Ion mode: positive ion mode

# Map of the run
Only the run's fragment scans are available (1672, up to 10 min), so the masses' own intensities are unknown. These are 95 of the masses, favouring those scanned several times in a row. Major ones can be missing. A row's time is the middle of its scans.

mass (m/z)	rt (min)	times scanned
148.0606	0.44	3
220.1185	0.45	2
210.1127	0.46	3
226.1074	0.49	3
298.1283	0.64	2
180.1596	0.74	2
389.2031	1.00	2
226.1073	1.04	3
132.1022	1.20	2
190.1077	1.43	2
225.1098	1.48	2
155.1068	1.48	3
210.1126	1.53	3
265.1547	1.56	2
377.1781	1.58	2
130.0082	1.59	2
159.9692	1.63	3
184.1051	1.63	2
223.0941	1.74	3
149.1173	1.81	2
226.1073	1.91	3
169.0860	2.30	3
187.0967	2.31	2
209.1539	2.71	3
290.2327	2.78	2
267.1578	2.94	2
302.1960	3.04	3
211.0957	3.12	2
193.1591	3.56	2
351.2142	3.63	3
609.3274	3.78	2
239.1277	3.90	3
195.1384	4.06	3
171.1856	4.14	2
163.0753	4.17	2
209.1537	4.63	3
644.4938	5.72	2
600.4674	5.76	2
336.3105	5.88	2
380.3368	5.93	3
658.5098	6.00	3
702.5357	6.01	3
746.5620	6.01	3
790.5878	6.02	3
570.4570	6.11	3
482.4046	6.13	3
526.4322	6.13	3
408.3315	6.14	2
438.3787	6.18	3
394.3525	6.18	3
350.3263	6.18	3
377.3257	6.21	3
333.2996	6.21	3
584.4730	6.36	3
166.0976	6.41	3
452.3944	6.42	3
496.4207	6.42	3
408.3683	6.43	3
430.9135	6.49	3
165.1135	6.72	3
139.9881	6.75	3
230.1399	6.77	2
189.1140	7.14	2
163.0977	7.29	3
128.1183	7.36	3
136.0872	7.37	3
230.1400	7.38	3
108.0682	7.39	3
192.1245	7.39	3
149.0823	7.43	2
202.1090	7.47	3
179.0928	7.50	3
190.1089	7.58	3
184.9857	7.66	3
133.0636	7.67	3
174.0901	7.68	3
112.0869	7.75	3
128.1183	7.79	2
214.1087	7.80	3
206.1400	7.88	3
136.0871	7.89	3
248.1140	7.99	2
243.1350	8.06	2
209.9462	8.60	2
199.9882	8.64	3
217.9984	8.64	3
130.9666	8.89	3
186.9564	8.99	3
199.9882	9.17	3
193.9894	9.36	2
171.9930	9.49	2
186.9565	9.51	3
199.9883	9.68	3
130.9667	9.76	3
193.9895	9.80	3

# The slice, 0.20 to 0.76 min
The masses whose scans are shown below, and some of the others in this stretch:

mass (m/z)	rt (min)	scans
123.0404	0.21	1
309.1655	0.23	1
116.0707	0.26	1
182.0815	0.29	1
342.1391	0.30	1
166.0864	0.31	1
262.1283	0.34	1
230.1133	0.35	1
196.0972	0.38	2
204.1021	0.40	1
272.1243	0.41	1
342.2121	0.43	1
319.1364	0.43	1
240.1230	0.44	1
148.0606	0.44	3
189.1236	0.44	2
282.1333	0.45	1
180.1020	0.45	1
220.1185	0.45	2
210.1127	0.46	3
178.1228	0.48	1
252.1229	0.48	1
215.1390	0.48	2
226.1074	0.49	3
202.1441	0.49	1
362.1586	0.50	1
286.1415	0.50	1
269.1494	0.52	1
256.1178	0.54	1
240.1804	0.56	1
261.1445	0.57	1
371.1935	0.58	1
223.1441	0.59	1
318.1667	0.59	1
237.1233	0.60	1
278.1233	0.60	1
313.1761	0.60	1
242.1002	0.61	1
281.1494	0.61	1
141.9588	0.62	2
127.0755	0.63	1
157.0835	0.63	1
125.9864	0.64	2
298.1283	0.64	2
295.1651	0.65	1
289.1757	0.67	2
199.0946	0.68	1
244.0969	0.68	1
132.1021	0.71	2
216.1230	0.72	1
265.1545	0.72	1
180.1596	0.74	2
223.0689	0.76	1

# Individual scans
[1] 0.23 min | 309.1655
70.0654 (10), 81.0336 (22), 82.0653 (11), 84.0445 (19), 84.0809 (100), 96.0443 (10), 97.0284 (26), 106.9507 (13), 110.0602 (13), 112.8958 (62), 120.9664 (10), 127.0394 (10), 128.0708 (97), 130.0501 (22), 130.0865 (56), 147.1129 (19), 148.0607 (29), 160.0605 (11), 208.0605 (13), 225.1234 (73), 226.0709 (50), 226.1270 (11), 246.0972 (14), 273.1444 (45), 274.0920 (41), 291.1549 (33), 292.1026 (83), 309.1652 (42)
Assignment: Ion C12H25N2O7+, likely [M+H]+ of C12H24N2O7; structure open.
Possible structures for C12H24N2O7 [M+H]+ (probability): 0.36 fructosyl-lysine, NC(CCCCNCC(=O)C(O)C(O)C(O)CO)C(=O)O | 0.08 NC(CCCCNCC1(O)OCC(O)C(O)C1O)C(=O)O | 0.05 NCCCCC(NCC(=O)C(O)C(O)C(O)CO)C(=O)O | 0.05 e-Fructoselysine, NC(CCCCNCC1(O)OC(CO)C(O)C1O)C(=O)O | 0.04 NCCCCC(NCC1(O)OC(CO)C(O)C1O)C(=O)O | 0.42 not listed
Peak formulas, by exact mass: 70.0654 = C4H8N+ | 81.0336 = C5H5O+ | 82.0653 = C5H8N+ | 84.0445 = C4H6NO+ | 84.0809 = C5H10N+ | 96.0443 = C5H6NO+ | 97.0284 = C5H5O2+ | 110.0602 = C6H8NO+ | 127.0394 = C6H7O3+ | 128.0708 = C6H10NO2+ | 130.0501 = C5H8NO3+ | 130.0865 = C6H12NO2+ | 147.1129 = C6H15N2O2+ | 148.0607 = C5H10NO4+ | 160.0605 = C6H10NO4+ | 225.1234 = C11H17N2O3+ | 246.0972 = C10H16NO6+ | 273.1444 = C12H21N2O5+ | 291.1549 = C12H23N2O6+ | 309.1652 = C12H25N2O7+ precursor

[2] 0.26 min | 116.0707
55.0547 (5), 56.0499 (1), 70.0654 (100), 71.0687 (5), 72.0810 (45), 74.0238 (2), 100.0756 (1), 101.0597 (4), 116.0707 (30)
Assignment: The ion is C5H10NO2+. Likely class: Carboxylic acids and derivatives. Possibly formed in the source.
Peak formulas, by exact mass: 55.0547 = C4H7+ | 70.0654 = C4H8N+ | 72.0810 = C4H10N+ | 116.0707 = C5H10NO2+ precursor

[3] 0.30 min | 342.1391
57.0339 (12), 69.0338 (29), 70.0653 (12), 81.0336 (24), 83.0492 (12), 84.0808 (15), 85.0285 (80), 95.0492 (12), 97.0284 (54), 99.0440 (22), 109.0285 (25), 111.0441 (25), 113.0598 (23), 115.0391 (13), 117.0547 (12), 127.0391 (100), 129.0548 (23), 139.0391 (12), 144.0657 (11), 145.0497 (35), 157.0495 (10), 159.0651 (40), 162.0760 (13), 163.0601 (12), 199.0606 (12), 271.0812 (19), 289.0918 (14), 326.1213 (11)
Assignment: Ion C12H24NO10+, likely [M+NH4]+ of C12H20O10; structure open.
Peak formulas, by exact mass: 57.0339 = C3H5O+ | 69.0338 = C4H5O+ | 81.0336 = C5H5O+ | 83.0492 = C5H7O+ | 85.0285 = C4H5O2+ | 95.0492 = C6H7O+ | 97.0284 = C5H5O2+ | 99.0440 = C5H7O2+ | 109.0285 = C6H5O2+ | 111.0441 = C6H7O2+ | 113.0598 = C6H9O2+ | 115.0391 = C5H7O3+ | 117.0547 = C5H9O3+ | 127.0391 = C6H7O3+ | 129.0548 = C6H9O3+ | 139.0391 = C7H7O3+ | 145.0497 = C6H9O4+ | 157.0495 = C7H9O4+ | 159.0651 = C7H11O4+ | 162.0760 = C6H12NO4+ | 163.0601 = C6H11O5+ | 199.0606 = C9H11O5+ | 271.0812 = C12H15O7+ | 289.0918 = C12H17O8+

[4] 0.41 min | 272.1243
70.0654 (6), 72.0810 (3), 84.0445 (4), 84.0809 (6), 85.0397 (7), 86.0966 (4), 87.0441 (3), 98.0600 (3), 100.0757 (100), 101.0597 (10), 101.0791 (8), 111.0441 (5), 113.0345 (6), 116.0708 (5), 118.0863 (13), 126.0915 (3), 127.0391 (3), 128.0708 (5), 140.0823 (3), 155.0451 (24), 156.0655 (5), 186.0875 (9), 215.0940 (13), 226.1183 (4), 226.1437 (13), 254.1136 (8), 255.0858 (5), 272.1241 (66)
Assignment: Ion C11H18N3O5+, likely [M+H]+ of C11H17N3O5; structure open.
Peak formulas, by exact mass: 70.0654 = C4H8N+ | 84.0445 = C4H6NO+ | 84.0809 = C5H10N+ | 85.0397 = C3H5N2O+ | 86.0966 = C5H12N+ | 100.0757 = C5H10NO+ | 101.0597 = C5H9O2+ | 111.0441 = C6H7O2+ | 113.0345 = C4H5N2O2+ | 116.0708 = C5H10NO2+ | 118.0863 = C5H12NO2+ | 128.0708 = C6H10NO2+ | 155.0451 = C6H7N2O3+ | 156.0655 = C7H10NO3+ | 186.0875 = C7H12N3O3+ | 254.1136 = C11H16N3O4+ | 272.1241 = C11H18N3O5+ precursor

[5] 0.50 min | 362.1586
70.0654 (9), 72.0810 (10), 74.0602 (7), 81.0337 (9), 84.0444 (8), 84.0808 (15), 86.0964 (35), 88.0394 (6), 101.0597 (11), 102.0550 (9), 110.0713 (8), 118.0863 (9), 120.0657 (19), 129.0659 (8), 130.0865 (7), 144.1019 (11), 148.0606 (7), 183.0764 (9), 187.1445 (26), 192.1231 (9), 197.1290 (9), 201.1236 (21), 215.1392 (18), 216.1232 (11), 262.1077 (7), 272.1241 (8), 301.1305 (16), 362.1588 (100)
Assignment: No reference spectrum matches. Formula: undetermined. Low-mass fragments fit 148.0606 C5H10NO4+, 144.1019 C7H14NO2+, 130.0865 C6H12NO2+, 129.0659 C5H9N2O2+, 120.0657 C4H10NO3+, 118.0863 C5H12NO2+, 110.0713 C5H8N3+, 102.0550 C4H8NO2+, 101.0597 C5H9O2+, 88.0394 C3H6NO2+, 86.0964 C5H12N+, 84.0808 C5H10N+, 84.0444 C4H6NO+, 81.0337 C5H5O+, 74.0602 C3H8NO+, 72.0810 C4H10N+, 70.0654 C4H8N+. Often a marker: 110.0713 (histidine immonium), 86.0964 (leucine or isoleucine immonium), 84.0808 (lysine or pipecolate immonium); isomers are possible.

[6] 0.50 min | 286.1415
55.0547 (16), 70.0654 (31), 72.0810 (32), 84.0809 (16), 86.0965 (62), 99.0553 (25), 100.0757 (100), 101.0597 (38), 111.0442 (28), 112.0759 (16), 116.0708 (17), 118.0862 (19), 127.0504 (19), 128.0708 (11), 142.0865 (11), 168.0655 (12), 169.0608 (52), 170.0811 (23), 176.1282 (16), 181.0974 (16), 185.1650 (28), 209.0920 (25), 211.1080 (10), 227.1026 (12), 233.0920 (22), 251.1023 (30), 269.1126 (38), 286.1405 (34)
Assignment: Best ion formula, uncertain: C15H21NNaO3+.
Possible structures for C15H21NO3 [M+Na]+ (probability): 0.31 1-(4-ethoxyphenyl)-3-morpholin-4-ylpropan-1-one, CCOc1ccc(C(=O)CCN2CCOCC2)cc1 | 0.69 not listed
Peak formulas, by exact mass: 55.0547 = C4H7+ | 70.0654 = C4H8N+ | 72.0810 = C4H10N+ | 84.0809 = C5H10N+ | 86.0965 = C5H12N+ | 100.0757 = C5H10NO+ | 101.0597 = C5H9O2+ | 111.0442 = C6H7O2+ | 112.0759 = C6H10NO+ | 116.0708 = C5H10NO2+ | 118.0862 = C5H12NO2+ | 128.0708 = C6H10NO2+ | 142.0865 = C7H12NO2+ | 168.0655 = C8H10NO3+ | 170.0811 = C8H12NO3+ | 176.1282 = C8H18NO3+ | 286.1405 = C15H21NNaO3+ precursor

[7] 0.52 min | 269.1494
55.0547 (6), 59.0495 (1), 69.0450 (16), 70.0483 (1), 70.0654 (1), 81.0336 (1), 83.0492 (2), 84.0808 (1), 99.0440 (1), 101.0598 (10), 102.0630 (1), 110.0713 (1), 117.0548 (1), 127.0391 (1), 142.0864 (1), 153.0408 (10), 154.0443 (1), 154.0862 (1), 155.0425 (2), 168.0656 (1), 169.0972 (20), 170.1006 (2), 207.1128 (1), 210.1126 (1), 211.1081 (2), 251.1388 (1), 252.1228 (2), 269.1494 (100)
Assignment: Best ion formula, uncertain: C13H21N2O4+.
Possible structures for C13H21N2O4 [M]+ (probability): 0.17 O=C(O)CCCCn1cc[n+](CCCCC(=O)O)c1 (in silico) | 0.83 not listed
Peak formulas, by exact mass: 55.0547 = C4H7+ | 59.0495 = C3H7O+ | 69.0450 = C3H5N2+ | 83.0492 = C5H7O+ | 99.0440 = C5H7O2+ | 101.0598 = C5H9O2+ | 117.0548 = C5H9O3+ | 169.0972 = C8H13N2O2+ | 211.1081 = C10H15N2O3+ | 251.1388 = C13H19N2O3+ | 252.1228 = C13H18NO4+ | 269.1494 = C13H21N2O4+ precursor

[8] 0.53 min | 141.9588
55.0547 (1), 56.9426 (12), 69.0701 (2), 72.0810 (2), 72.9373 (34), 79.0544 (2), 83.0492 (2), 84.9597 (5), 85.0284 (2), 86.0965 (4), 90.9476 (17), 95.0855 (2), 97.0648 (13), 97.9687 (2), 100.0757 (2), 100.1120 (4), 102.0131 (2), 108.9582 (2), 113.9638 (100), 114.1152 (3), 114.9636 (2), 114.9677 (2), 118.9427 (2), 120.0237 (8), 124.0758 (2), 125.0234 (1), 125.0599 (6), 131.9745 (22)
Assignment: Likely inorganic or metal-containing ion.

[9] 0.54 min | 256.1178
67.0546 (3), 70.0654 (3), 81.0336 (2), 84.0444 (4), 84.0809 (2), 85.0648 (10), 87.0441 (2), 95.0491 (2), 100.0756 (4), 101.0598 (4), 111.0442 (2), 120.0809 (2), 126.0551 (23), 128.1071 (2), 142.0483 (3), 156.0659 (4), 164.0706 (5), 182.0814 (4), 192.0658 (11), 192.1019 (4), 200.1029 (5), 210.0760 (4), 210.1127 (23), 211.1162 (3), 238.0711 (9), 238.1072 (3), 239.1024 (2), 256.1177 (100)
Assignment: Ion C12H18NO5+, likely [M+H]+ of C12H17NO5; structure open.
Peak formulas, by exact mass: 67.0546 = C5H7+ | 70.0654 = C4H8N+ | 81.0336 = C5H5O+ | 84.0444 = C4H6NO+ | 84.0809 = C5H10N+ | 85.0648 = C5H9O+ | 87.0441 = C4H7O2+ | 95.0491 = C6H7O+ | 100.0756 = C5H10NO+ | 101.0598 = C5H9O2+ | 111.0442 = C6H7O2+ | 120.0809 = C8H10N+ | 126.0551 = C6H8NO2+ | 128.1071 = C7H14NO+ | 156.0659 = C7H10NO3+ | 164.0706 = C9H10NO2+ | 182.0814 = C9H12NO3+ | 192.0658 = C10H10NO3+ | 192.1019 = C11H14NO2+ | 210.0760 = C10H12NO4+ | 210.1127 = C11H16NO3+ | 238.1072 = C12H16NO4+ | 256.1177 = C12H18NO5+ precursor

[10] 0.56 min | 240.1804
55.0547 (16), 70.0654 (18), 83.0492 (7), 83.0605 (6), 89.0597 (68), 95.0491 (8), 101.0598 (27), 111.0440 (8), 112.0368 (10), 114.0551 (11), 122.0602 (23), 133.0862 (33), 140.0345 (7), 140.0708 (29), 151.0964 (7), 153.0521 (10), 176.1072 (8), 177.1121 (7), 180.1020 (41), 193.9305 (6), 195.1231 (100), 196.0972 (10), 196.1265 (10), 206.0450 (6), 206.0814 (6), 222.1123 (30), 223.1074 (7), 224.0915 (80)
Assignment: Tentatively 3,6,9,12-Tetraoxatetradecan-1-ol, CCOCCOCCOCCOCCO (C10H22O5, [M+NH4]+). Likely class: Organooxygen compounds. A better scan would help confirm this.
Possible structures for C10H22O5 [M+NH4]+ (probability): 0.55 3,6,9,12-Tetraoxatetradecan-1-ol, CCOCCOCCOCCOCCO | 0.45 not listed
Peak formulas, by exact mass: 55.0547 = C4H7+ | 83.0492 = C5H7O+ | 89.0597 = C4H9O2+ | 95.0491 = C6H7O+ | 101.0598 = C5H9O2+ | 111.0440 = C6H7O2+ | 151.0964 = C6H15O4+ | 177.1121 = C8H17O4+ | 195.1231 = C8H19O5+

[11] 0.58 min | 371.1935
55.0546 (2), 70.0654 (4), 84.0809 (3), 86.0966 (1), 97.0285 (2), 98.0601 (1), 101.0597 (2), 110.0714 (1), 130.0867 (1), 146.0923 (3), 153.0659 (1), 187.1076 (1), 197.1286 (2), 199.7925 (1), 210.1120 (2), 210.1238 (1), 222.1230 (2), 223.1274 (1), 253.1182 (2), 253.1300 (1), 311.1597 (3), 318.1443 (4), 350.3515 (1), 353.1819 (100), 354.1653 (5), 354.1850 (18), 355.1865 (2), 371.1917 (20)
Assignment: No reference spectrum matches. Tentative formulas, best first: C16H27N4O6+ 0.74; C17H31N4OS2+ 0.22. Top candidate: [M+H]+ of C16H26N4O6. If C16H27N4O6+: peaks explained: 354.1653 C16H24N3O6+, 353.1819 C16H25N4O5+, 70.0654 C4H8N+.

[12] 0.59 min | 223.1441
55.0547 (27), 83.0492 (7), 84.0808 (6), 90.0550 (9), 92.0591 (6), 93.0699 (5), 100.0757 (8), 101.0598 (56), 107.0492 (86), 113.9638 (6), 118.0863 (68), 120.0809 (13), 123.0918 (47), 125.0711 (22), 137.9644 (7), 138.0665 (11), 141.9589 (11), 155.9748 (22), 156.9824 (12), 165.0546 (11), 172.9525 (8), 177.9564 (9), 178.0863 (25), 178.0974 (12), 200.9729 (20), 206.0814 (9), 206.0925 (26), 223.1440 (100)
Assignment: Best ion formula, uncertain: C12H19N2O2+.
Peak formulas, by exact mass: 55.0547 = C4H7+ | 83.0492 = C5H7O+ | 84.0808 = C5H10N+ | 90.0550 = C3H8NO2+ | 93.0699 = C7H9+ | 100.0757 = C5H10NO+ | 101.0598 = C5H9O2+ | 107.0492 = C7H7O+ | 118.0863 = C5H12NO2+ | 120.0809 = C8H10N+ | 123.0918 = C7H11N2+ | 125.0711 = C6H9N2O+ | 178.0863 = C10H12NO2+ | 223.1440 = C12H19N2O2+ precursor

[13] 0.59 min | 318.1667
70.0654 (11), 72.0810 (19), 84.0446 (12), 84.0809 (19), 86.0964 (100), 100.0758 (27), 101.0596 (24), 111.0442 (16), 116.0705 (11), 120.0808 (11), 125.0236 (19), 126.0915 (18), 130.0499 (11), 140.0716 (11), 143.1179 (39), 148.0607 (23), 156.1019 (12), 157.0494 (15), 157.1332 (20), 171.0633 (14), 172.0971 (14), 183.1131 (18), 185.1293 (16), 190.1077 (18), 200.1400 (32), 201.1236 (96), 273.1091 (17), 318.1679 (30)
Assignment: Best ion formula, uncertain: C13H24N3O6+.
Possible structures for C13H23N3O6 [M+H]+ (probability): 0.07 Gly-Ile-Glu, CCC(C)C(NC(=O)CN)C(=O)NC(CCC(=O)O)C(=O)O | 0.05 Leu-Asp-Ala, CC(C)CC(N)C(=O)NC(CC(=O)O)C(=O)NC(C)C(=O)O | 0.04 Leu-Ala-Asp, CC(C)CC(N)C(=O)NC(C)C(=O)NC(CC(=O)O)C(=O)O | 0.04 Gly-Leu-Glu, CC(C)CC(NC(=O)CN)C(=O)NC(CCC(=O)O)C(=O)O | 0.03 Leu-Gly-Glu, CC(C)CC(N)C(=O)NCC(=O)NC(CCC(=O)O)C(=O)O | 0.77 not listed
Peak formulas, by exact mass: 70.0654 = C4H8N+ | 72.0810 = C4H10N+ | 84.0446 = C4H6NO+ | 84.0809 = C5H10N+ | 86.0964 = C5H12N+ | 100.0758 = C5H10NO+ | 101.0596 = C5H9O2+ | 111.0442 = C6H7O2+ | 116.0705 = C5H10NO2+ | 120.0808 = C8H10N+ | 125.0236 = C6H5O3+ | 126.0915 = C7H12NO+ | 130.0499 = C5H8NO3+ | 140.0716 = C7H10NO2+ | 143.1179 = C7H15N2O+ | 148.0607 = C5H10NO4+ | 156.1019 = C8H14NO2+ | 157.0494 = C7H9O4+ | 157.1332 = C8H17N2O+ | 171.0633 = C6H9N3O3+• | 172.0971 = C8H14NO3+ | 183.1131 = C9H15N2O2+ | 185.1293 = C9H17N2O2+ | 190.1077 = C8H16NO4+ | 200.1400 = C9H18N3O2+ | 201.1236 = C9H17N2O3+ | 273.1091 = C11H17N2O6+ | 318.1679 = C13H24N3O6+ precursor

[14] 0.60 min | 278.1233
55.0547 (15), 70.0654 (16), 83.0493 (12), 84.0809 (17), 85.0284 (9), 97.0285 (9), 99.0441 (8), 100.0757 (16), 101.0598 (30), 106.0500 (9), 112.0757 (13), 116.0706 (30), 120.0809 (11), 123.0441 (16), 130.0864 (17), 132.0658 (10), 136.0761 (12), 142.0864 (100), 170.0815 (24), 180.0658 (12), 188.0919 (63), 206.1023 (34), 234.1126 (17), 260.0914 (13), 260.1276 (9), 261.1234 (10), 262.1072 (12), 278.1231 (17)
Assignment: Ion C11H20NO7+, likely [M+H]+ of C11H19NO7; structure open. Likely class: Carboxylic acids and derivatives.
Peak formulas, by exact mass: 55.0547 = C4H7+ | 70.0654 = C4H8N+ | 83.0493 = C5H7O+ | 84.0809 = C5H10N+ | 85.0284 = C4H5O2+ | 97.0285 = C5H5O2+ | 99.0441 = C5H7O2+ | 100.0757 = C5H10NO+ | 101.0598 = C5H9O2+ | 106.0500 = C3H8NO3+ | 112.0757 = C6H10NO+ | 116.0706 = C5H10NO2+ | 120.0809 = C8H10N+ | 123.0441 = C7H7O2+ | 130.0864 = C6H12NO2+ | 132.0658 = C5H10NO3+ | 136.0761 = C8H10NO+ | 142.0864 = C7H12NO2+ | 170.0815 = C8H12NO3+ | 180.0658 = C9H10NO3+ | 188.0919 = C8H14NO4+ | 206.1023 = C8H16NO5+ | 278.1231 = C11H20NO7+ precursor

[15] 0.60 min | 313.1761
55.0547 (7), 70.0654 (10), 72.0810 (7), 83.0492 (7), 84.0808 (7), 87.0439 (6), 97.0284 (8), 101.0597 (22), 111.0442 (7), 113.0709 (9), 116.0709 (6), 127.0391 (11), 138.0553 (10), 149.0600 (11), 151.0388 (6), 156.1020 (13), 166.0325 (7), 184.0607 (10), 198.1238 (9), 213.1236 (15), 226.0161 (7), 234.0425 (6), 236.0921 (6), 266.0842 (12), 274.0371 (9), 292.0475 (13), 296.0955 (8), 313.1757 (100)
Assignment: Best ion formula, uncertain: C15H25N2O5+. A better scan would help confirm this.
Peak formulas, by exact mass: 55.0547 = C4H7+ | 70.0654 = C4H8N+ | 72.0810 = C4H10N+ | 83.0492 = C5H7O+ | 84.0808 = C5H10N+ | 87.0439 = C4H7O2+ | 97.0284 = C5H5O2+ | 101.0597 = C5H9O2+ | 111.0442 = C6H7O2+ | 113.0709 = C5H9N2O+ | 116.0709 = C5H10NO2+ | 127.0391 = C6H7O3+ | 138.0553 = C7H8NO2+ | 149.0600 = C9H9O2+ | 151.0388 = C8H7O3+ | 156.1020 = C8H14NO2+ | 184.0607 = C8H10NO4+ | 213.1236 = C10H17N2O3+ | 236.0921 = C12H14NO4+ | 313.1757 = C15H25N2O5+ precursor

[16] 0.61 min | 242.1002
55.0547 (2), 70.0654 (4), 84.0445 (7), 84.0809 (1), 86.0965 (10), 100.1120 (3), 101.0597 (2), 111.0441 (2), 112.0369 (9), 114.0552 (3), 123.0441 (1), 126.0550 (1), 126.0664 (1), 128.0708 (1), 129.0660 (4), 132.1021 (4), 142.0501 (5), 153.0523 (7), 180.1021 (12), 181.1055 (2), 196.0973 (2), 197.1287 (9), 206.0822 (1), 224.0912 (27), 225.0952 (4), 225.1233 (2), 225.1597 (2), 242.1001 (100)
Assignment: Best ion formula, uncertain: C9H17NNaO5+.

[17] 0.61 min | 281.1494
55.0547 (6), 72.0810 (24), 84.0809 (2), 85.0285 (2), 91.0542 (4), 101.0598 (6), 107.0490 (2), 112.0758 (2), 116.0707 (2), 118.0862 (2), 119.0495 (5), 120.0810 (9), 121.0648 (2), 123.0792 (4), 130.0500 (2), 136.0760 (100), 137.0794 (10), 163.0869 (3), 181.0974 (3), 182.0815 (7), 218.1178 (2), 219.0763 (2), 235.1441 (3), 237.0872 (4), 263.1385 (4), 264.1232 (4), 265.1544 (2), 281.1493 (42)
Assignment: Tentatively Val-Tyr, CC(C)C(N)C(=O)NC(Cc1ccc(O)cc1)C(=O)O or a related isomer (C14H20N2O4, [M+H]+). Likely class: Carboxylic acids and derivatives.
Possible structures for C14H20N2O4 [M+H]+ (probability): 0.21 Val-Tyr, CC(C)C(N)C(=O)NC(Cc1ccc(O)cc1)C(=O)O | 0.05 Tyrosyl-Valine, CC(C)C(NC(=O)C(N)Cc1ccc(O)cc1)C(=O)O | 0.74 not listed
Peak formulas, by exact mass: 55.0547 = C4H7+ | 72.0810 = C4H10N+ | 91.0542 = C7H7+ | 101.0598 = C5H9O2+ | 119.0495 = C8H7O+ | 120.0810 = C8H10N+ | 136.0760 = C8H10NO+ | 182.0815 = C9H12NO3+ | 263.1385 = C14H19N2O3+ | 281.1493 = C14H21N2O4+ precursor

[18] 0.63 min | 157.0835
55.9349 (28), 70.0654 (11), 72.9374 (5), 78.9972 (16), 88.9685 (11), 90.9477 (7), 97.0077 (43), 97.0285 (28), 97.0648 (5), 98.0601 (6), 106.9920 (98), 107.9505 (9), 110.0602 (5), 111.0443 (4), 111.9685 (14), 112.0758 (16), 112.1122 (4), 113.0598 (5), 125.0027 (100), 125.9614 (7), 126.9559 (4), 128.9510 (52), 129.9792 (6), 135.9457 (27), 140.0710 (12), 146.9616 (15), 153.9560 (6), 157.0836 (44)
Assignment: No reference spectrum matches. Formula: undetermined. Low-mass fragments fit 113.0598 C6H9O2+, 112.0758 C6H10NO+, 110.0602 C6H8NO+, 98.0601 C5H8NO+, 97.0285 C5H5O2+.

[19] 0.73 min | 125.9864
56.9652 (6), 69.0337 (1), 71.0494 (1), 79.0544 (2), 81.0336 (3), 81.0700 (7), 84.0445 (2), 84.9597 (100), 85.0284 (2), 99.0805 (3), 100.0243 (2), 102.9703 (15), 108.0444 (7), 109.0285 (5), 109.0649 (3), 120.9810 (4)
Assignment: Probably not a sample metabolite as such: calcium adduct ion, CaC3H4NO2+.

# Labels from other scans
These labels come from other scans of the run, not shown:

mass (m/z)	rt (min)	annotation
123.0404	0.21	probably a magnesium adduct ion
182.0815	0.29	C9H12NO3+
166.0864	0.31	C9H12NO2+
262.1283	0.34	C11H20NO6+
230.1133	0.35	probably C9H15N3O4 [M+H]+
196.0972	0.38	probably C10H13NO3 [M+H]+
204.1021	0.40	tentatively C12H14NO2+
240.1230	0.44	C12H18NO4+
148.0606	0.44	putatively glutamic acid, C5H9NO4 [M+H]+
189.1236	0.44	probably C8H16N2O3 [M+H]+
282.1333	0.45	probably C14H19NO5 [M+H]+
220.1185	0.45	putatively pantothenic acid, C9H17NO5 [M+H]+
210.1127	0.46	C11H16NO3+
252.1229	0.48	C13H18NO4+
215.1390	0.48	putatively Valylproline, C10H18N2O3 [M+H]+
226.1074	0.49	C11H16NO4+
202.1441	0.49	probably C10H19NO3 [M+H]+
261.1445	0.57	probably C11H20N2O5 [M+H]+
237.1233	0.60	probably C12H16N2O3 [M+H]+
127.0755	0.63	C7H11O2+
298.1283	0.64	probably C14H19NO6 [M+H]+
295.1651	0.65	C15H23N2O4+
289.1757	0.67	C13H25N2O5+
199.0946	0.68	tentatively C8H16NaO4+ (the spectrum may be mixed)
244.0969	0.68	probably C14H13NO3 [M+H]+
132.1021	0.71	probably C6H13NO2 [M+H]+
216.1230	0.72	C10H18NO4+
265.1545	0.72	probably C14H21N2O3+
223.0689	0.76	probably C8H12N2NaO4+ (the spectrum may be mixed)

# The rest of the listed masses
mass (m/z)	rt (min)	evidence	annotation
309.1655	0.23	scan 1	probably C12H24N2O7 [M+H]+
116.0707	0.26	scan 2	C5H10NO2+
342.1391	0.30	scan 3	probably C12H20O10 [M+NH4]+
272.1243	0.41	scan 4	probably C11H17N3O5 [M+H]+
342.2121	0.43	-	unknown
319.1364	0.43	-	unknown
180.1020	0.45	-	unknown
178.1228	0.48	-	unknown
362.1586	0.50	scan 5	unknown
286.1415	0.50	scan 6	tentatively C15H21NNaO3+
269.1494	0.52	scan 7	tentatively C13H21N2O4+
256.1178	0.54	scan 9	probably C12H17NO5 [M+H]+
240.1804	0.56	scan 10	tentatively 3,6,9,12-Tetraoxatetradecan-1-ol, C10H22O5 [M+NH4]+, usually a lab contaminant
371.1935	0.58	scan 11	unknown
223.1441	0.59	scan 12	tentatively C12H19N2O2+
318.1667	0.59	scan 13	tentatively C13H24N3O6+
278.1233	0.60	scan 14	probably C11H19NO7 [M+H]+
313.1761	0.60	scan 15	tentatively C15H25N2O5+
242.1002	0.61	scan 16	tentatively C9H17NNaO5+
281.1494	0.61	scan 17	tentatively Val-Tyr or an isomer, C14H20N2O4 [M+H]+
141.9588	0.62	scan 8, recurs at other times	probably an inorganic or metal-containing ion (perhaps background, or a peak's tail)
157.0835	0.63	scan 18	unknown
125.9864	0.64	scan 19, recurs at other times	probably a calcium adduct ion (perhaps background, or a peak's tail)
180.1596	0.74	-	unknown